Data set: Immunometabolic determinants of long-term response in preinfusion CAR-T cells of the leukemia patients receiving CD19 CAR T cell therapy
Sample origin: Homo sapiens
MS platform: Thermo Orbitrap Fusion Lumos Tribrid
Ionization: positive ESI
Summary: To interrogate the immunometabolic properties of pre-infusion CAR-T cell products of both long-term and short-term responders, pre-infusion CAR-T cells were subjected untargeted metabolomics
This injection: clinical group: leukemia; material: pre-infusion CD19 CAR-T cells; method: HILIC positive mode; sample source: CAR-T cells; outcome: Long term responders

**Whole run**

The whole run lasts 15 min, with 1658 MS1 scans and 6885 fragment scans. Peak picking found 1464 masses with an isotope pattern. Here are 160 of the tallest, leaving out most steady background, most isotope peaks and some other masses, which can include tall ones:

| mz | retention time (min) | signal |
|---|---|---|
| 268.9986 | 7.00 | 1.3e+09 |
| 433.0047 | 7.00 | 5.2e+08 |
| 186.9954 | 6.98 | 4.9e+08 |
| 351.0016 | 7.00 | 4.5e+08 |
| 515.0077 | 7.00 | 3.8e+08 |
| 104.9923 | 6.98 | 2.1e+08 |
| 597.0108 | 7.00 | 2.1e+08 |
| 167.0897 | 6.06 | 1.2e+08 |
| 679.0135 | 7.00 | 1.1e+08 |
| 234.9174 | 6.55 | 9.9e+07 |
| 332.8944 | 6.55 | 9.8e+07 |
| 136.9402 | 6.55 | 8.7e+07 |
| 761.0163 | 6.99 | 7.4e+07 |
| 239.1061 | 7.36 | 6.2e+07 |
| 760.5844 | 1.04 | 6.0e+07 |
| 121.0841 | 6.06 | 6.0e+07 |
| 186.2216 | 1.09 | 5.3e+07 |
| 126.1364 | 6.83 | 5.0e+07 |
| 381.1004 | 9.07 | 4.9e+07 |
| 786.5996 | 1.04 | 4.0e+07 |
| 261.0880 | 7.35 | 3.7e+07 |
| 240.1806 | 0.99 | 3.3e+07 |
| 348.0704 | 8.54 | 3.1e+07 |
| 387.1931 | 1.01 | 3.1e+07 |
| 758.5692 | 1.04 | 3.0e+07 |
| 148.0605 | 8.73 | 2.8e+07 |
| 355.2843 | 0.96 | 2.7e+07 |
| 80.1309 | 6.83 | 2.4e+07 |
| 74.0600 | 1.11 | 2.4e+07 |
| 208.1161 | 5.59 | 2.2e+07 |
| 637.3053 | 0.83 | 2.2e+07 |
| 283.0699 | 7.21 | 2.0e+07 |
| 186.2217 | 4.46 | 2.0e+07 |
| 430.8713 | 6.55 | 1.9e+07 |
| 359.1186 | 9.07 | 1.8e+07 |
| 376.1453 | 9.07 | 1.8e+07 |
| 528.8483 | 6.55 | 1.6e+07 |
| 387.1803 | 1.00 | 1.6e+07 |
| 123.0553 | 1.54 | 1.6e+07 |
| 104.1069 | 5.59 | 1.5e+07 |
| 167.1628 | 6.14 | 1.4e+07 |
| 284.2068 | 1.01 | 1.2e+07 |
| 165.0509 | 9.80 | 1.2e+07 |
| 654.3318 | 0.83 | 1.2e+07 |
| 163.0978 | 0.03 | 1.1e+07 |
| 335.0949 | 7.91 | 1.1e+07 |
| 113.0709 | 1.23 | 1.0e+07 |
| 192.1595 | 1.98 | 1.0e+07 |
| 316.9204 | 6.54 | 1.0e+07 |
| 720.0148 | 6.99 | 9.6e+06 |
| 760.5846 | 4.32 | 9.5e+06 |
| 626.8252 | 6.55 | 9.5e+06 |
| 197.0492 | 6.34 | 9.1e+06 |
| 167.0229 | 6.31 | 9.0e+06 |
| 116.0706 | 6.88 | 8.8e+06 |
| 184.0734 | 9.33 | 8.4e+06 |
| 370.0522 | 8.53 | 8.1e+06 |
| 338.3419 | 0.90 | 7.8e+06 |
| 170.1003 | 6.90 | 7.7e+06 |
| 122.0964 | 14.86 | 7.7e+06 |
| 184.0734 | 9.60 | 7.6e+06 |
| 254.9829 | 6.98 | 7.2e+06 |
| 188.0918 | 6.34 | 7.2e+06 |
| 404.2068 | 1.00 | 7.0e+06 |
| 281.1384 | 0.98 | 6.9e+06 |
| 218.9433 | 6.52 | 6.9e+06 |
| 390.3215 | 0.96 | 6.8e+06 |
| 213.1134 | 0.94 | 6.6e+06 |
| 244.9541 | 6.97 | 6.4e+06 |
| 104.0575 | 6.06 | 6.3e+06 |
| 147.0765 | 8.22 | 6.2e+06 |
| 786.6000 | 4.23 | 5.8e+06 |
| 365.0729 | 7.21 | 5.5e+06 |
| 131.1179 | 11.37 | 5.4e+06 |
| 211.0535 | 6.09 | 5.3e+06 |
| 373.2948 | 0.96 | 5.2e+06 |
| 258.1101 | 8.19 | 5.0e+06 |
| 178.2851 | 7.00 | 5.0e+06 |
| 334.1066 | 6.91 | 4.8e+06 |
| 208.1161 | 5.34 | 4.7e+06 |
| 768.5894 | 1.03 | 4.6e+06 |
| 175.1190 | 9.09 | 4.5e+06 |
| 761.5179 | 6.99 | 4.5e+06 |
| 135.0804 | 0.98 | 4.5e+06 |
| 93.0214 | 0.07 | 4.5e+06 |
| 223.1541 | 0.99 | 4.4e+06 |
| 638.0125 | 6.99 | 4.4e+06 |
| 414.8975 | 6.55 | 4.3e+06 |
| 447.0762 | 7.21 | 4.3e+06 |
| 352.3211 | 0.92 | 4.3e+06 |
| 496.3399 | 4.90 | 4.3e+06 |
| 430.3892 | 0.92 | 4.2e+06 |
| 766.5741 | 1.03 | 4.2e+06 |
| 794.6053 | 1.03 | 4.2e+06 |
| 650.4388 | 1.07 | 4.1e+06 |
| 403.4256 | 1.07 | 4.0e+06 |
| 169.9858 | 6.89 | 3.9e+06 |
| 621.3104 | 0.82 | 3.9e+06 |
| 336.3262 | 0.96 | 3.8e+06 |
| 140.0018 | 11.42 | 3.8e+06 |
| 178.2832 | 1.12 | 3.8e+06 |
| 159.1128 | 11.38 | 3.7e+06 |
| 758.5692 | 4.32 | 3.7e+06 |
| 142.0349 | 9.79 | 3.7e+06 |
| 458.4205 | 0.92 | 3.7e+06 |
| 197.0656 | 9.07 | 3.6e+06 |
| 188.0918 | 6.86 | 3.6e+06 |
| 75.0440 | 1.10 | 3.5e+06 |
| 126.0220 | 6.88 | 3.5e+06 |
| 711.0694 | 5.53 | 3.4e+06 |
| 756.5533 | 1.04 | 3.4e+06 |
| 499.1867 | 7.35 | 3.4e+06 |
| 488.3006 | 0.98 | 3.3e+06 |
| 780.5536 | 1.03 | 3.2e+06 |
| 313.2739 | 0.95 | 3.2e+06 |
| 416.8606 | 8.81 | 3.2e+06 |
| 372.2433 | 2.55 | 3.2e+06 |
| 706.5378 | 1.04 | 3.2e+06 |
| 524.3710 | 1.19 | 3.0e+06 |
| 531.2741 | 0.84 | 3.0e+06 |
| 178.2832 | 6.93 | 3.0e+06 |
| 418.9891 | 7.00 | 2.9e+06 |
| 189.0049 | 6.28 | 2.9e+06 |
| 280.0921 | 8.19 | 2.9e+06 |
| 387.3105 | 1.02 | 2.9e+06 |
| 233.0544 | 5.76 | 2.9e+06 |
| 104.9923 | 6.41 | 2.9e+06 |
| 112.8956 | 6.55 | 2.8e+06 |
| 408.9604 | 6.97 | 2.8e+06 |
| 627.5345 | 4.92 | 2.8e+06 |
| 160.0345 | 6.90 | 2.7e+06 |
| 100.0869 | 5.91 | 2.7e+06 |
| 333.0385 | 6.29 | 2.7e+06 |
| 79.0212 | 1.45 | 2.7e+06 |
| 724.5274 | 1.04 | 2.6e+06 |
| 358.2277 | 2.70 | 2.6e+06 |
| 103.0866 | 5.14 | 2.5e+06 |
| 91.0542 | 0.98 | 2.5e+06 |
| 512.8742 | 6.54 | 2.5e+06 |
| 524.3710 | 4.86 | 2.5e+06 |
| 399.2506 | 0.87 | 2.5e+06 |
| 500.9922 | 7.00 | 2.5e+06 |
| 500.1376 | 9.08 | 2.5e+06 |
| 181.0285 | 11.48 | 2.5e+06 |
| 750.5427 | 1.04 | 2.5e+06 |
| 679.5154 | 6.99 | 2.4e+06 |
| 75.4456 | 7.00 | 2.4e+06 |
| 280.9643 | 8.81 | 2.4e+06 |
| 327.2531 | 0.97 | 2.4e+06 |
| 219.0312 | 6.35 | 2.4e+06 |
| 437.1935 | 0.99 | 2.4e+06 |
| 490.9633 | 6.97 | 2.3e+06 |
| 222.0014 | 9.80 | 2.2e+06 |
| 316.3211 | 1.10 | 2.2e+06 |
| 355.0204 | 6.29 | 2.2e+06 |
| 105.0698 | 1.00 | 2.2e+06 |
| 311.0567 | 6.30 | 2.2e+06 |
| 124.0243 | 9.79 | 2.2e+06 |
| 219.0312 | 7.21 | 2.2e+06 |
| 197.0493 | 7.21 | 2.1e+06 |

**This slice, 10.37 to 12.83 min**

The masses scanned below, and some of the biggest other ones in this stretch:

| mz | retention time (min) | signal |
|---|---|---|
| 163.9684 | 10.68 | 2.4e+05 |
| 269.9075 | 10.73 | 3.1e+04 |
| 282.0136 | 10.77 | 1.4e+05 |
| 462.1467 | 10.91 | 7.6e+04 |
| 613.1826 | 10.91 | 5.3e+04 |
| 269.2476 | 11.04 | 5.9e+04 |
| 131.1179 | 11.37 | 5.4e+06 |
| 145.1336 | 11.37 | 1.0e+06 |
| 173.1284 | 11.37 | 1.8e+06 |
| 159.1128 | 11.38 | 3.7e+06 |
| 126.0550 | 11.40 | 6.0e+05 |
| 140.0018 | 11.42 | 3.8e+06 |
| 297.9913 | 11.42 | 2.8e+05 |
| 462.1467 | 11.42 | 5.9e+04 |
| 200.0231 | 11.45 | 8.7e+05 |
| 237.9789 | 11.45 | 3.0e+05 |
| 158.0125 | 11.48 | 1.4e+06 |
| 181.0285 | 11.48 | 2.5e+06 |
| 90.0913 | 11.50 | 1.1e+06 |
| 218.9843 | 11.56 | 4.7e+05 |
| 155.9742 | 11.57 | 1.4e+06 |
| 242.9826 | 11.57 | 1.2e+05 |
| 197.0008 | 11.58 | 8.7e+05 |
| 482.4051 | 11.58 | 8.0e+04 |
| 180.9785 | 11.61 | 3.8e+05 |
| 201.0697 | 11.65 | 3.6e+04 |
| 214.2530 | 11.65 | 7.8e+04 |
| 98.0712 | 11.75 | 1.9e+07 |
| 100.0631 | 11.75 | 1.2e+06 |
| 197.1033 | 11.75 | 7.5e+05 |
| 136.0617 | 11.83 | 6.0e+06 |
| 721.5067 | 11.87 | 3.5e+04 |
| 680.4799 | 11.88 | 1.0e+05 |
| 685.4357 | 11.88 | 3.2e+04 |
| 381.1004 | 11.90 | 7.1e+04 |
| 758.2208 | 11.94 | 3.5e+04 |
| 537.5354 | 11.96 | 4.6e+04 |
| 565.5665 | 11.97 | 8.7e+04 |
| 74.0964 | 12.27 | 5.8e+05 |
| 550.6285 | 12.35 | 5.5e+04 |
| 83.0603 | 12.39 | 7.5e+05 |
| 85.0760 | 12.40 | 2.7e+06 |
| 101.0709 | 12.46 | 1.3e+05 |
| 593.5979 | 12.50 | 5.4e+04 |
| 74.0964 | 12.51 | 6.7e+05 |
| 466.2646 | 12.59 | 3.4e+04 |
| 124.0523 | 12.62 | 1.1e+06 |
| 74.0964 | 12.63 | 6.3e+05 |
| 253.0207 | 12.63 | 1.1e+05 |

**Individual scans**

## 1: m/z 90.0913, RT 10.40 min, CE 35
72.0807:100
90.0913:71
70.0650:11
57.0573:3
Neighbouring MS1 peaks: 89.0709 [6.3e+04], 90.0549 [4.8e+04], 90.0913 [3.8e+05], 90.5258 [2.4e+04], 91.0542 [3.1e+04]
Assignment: [M+H]+ of C4H11NO; best candidate, uncertain: Dimethylethanolamine, CN(C)CCO.
Structure candidates for C4H11NO [M+H]+, most likely first: Dimethylethanolamine, CN(C)CCO (67%); none of these (33%)
Assigned peaks: 90.0913: C4H12NO+ (precursor); 72.0807: C4H10N+

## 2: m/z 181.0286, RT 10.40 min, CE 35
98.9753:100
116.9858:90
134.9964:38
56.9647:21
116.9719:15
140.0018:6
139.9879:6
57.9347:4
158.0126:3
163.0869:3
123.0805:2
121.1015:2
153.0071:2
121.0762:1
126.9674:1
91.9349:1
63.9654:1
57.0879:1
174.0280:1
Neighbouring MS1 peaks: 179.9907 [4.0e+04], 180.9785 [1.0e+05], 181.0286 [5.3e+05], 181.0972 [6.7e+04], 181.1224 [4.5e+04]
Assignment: Reads as inorganic or metal-containing ion.

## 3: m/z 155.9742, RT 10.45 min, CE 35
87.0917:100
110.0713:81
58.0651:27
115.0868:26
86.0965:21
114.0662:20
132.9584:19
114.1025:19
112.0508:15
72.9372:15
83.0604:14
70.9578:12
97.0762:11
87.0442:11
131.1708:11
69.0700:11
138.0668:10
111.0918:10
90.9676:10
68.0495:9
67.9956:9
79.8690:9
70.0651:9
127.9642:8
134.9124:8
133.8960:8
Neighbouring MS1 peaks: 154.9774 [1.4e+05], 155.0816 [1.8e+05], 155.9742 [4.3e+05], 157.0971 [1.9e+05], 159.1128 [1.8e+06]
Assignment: No confident match or formula.

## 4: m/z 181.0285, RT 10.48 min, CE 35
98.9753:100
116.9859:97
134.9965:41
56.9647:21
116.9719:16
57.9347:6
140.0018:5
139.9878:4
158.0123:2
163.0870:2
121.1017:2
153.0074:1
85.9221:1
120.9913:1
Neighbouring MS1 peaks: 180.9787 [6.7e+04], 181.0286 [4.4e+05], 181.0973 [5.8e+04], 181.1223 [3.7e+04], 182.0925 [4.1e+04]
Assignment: Reads as inorganic or metal-containing ion.

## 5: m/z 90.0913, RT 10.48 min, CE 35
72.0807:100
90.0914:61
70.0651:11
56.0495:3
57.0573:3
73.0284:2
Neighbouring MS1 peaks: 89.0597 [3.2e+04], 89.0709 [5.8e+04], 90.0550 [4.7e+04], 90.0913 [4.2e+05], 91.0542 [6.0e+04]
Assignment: [M+H]+ of C4H11NO; best candidate, uncertain: Dimethylethanolamine, CN(C)CCO. Class: Organonitrogen compounds.
Structure candidates for C4H11NO [M+H]+, most likely first: Dimethylethanolamine, CN(C)CCO (67%); none of these (33%)
Assigned peaks: 90.0914: C4H12NO+ (precursor); 72.0807: C4H10N+

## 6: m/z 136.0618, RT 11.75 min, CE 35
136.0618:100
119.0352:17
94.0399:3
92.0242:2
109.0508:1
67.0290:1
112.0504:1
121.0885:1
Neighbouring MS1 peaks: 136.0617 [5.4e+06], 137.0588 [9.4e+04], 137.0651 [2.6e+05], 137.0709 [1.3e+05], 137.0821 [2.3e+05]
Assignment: Neutral formula C5H5N5 ([M+H]+); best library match Adenine, SMILES Nc1ncnc2[nH]cnc12.
Assigned peaks: 136.0618: C5H6N5+ (precursor); 119.0352: C5H3N4+; 109.0508: C4H5N4+; 94.0399: C4H4N3+; 92.0242: C4H2N3+; 67.0290: C3H3N2+

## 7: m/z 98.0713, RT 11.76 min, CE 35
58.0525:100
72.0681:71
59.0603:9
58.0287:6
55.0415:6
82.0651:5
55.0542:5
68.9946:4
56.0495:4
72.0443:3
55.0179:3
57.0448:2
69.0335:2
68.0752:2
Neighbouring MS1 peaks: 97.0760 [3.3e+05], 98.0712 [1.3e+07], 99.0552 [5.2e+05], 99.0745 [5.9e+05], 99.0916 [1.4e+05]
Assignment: Ion formula C4H8N3+; adduct and structure open.
Assigned peaks: 59.0603: C2H7N2+

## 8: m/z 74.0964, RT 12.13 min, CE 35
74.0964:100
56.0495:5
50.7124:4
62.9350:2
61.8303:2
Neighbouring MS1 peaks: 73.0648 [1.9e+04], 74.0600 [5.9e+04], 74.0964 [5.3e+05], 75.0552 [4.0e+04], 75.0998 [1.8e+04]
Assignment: Ion formula C4H12N+; adduct and structure open. This scan alone may not settle the call.

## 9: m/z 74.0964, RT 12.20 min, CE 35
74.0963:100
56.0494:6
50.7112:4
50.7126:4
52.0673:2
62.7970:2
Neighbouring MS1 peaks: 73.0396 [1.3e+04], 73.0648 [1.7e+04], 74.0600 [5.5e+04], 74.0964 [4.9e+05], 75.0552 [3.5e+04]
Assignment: Ion formula C4H12N+; adduct and structure open. This scan alone may not settle the call.

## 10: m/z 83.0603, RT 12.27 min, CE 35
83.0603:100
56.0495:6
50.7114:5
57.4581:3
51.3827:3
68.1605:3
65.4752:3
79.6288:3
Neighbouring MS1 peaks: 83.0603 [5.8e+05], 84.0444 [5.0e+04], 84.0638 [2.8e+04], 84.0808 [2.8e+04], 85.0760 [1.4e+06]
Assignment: Ion formula C4H7N2+; adduct and structure open. This scan alone may not settle the call.

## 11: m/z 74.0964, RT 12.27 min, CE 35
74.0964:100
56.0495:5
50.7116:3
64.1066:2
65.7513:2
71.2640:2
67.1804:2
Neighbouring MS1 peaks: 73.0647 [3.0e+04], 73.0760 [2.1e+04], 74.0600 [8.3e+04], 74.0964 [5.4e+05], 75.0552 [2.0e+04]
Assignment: Ion formula C4H12N+; adduct and structure open. This scan alone may not settle the call.

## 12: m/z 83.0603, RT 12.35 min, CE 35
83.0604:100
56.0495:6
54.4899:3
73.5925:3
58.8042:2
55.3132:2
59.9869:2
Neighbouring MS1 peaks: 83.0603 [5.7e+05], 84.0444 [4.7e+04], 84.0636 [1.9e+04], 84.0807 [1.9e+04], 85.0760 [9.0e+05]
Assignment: Ion formula C4H7N2+; adduct and structure open. This scan alone may not settle the call.

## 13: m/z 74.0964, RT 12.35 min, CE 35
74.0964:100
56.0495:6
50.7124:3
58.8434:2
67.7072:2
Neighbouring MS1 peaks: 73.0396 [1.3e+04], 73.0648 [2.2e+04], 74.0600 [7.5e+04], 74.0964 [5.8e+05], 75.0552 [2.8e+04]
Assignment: Ion formula C4H12N+; adduct and structure open. This scan alone may not settle the call.

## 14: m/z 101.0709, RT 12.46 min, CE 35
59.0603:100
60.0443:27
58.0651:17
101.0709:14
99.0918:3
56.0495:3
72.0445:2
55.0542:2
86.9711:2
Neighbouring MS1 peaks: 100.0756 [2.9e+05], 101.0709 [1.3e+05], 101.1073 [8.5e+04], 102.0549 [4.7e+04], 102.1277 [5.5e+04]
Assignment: Ion C4H9N2O+, likely [M+H]+ of C4H8N2O; structure open.
Structure candidates for C4H8N2O [M+H]+, most likely first: N-(1-aminoethylidene)acetamide, CC(=O)N=C(C)N (12%); N-(methyliminomethyl)acetamide, CN=CNC(C)=O (5%); none of these (83%)
Assigned peaks: 101.0709: C4H9N2O+ (precursor); 60.0443: C2H6NO+; 59.0603: C2H7N2+; 58.0651: C3H8N+

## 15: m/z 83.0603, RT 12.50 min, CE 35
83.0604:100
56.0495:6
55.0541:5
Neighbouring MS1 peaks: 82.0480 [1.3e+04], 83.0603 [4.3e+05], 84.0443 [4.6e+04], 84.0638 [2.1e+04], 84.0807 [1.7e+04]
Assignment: Ion C4H7N2+, likely [M+H]+ of C4H6N2; structure open.
Structure candidates for C4H6N2 [M+H]+, most likely first: Fomepizole, Cc1cn[nH]c1 (9%); 4-methylimidazole, Cc1cnc[nH]1 (5%); N-methylpyrazole, Cn1cccn1 (4%); 5-methyl-1H-pyrazole, Cc1ccn[nH]1 (3%); 1-Methylimidazole, Cn1ccnc1 (3%); none of these (76%)
Assigned peaks: 83.0604: C4H7N2+ (precursor); 56.0495: C3H6N+

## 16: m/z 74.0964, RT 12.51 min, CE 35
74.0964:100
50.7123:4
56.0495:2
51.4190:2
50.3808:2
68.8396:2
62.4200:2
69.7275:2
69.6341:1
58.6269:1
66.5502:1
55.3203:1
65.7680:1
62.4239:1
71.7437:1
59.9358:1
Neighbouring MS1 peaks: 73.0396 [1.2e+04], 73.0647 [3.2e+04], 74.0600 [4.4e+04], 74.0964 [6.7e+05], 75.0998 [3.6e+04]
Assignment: Best ion formula, uncertain: C4H12N+. This scan alone may not settle the call.

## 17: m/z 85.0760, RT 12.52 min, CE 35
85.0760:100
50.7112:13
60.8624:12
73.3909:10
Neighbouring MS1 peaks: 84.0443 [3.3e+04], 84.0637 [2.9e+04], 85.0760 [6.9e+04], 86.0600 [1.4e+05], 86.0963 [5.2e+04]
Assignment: Ion formula C4H9N2+; adduct and structure open. This scan alone may not settle the call.

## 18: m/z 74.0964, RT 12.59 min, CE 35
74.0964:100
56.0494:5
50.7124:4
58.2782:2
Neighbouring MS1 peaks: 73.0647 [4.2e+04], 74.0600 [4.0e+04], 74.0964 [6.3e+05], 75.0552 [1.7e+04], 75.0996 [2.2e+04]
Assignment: Best ion formula, uncertain: C4H12N+. This scan alone may not settle the call.

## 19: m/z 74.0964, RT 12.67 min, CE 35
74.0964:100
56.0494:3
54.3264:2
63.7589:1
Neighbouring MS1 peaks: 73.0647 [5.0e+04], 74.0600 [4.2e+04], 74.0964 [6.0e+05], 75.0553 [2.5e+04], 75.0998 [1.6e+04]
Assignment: Best ion formula, uncertain: C4H12N+. This scan alone may not settle the call.

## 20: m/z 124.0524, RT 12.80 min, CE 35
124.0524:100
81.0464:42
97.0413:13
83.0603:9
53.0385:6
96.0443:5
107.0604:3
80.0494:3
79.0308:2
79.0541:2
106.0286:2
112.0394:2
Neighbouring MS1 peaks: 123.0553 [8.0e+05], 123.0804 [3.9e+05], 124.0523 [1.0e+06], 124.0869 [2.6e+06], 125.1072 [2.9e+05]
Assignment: Neutral losses: HCN to 97.0413, HNCO to 81.0464. Low-mass fragments fit 96.0443 C5H6NO+, 80.0494 C5H6N+, 79.0541 C6H7+, 53.0385 C4H5+. The spectrum may be mixed.

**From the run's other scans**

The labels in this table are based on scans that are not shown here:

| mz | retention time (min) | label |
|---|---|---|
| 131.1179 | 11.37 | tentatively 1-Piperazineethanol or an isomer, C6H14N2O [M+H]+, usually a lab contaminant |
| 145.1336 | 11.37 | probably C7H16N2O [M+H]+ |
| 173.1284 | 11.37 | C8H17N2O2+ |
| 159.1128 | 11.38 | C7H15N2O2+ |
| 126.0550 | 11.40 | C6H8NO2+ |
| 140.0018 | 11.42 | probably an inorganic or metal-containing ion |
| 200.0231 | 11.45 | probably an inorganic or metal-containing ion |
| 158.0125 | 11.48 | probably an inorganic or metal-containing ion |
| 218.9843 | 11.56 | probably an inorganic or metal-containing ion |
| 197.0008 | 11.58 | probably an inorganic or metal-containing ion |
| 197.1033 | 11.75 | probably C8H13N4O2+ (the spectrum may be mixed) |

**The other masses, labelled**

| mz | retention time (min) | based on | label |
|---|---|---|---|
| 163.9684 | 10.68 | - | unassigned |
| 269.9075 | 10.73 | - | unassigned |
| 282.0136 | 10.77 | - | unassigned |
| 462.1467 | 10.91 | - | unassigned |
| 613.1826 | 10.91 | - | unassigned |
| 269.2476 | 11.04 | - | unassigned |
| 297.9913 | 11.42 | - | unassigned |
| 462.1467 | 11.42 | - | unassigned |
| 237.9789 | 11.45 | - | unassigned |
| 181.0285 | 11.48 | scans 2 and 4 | probably an inorganic or metal-containing ion |
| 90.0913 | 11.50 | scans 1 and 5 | tentatively Dimethylethanolamine, C4H11NO [M+H]+ |
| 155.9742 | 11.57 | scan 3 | unassigned |
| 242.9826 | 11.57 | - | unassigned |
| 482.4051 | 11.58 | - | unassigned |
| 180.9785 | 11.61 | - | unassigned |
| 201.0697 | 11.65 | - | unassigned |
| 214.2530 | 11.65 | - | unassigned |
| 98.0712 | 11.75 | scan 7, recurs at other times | C4H8N3+ (perhaps background, or a peak's tail) |
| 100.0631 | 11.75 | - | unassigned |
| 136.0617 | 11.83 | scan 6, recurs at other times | putatively Adenine, C5H5N5 [M+H]+ (perhaps background, or a peak's tail) |
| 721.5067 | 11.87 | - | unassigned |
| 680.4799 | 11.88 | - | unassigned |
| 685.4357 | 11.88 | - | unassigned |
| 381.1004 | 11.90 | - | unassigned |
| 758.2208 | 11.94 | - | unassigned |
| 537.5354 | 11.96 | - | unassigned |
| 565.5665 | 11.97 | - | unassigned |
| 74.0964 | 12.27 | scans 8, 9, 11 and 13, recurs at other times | probably C4H12N+ (perhaps background, or a peak's tail) |
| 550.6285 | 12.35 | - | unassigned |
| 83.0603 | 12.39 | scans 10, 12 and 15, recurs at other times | probably C4H6N2 [M+H]+ (perhaps background, or a peak's tail) |
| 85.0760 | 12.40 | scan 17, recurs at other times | probably C4H9N2+ (perhaps background, or a peak's tail) |
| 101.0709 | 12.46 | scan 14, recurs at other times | probably C4H8N2O [M+H]+ (perhaps background, or a peak's tail) |
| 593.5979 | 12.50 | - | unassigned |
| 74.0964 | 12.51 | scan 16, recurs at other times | tentatively C4H12N+ (perhaps background, or a peak's tail) |
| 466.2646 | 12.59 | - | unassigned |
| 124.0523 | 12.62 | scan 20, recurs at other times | unassigned (perhaps background, or a peak's tail) |
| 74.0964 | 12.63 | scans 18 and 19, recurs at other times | tentatively C4H12N+ (perhaps background, or a peak's tail) |
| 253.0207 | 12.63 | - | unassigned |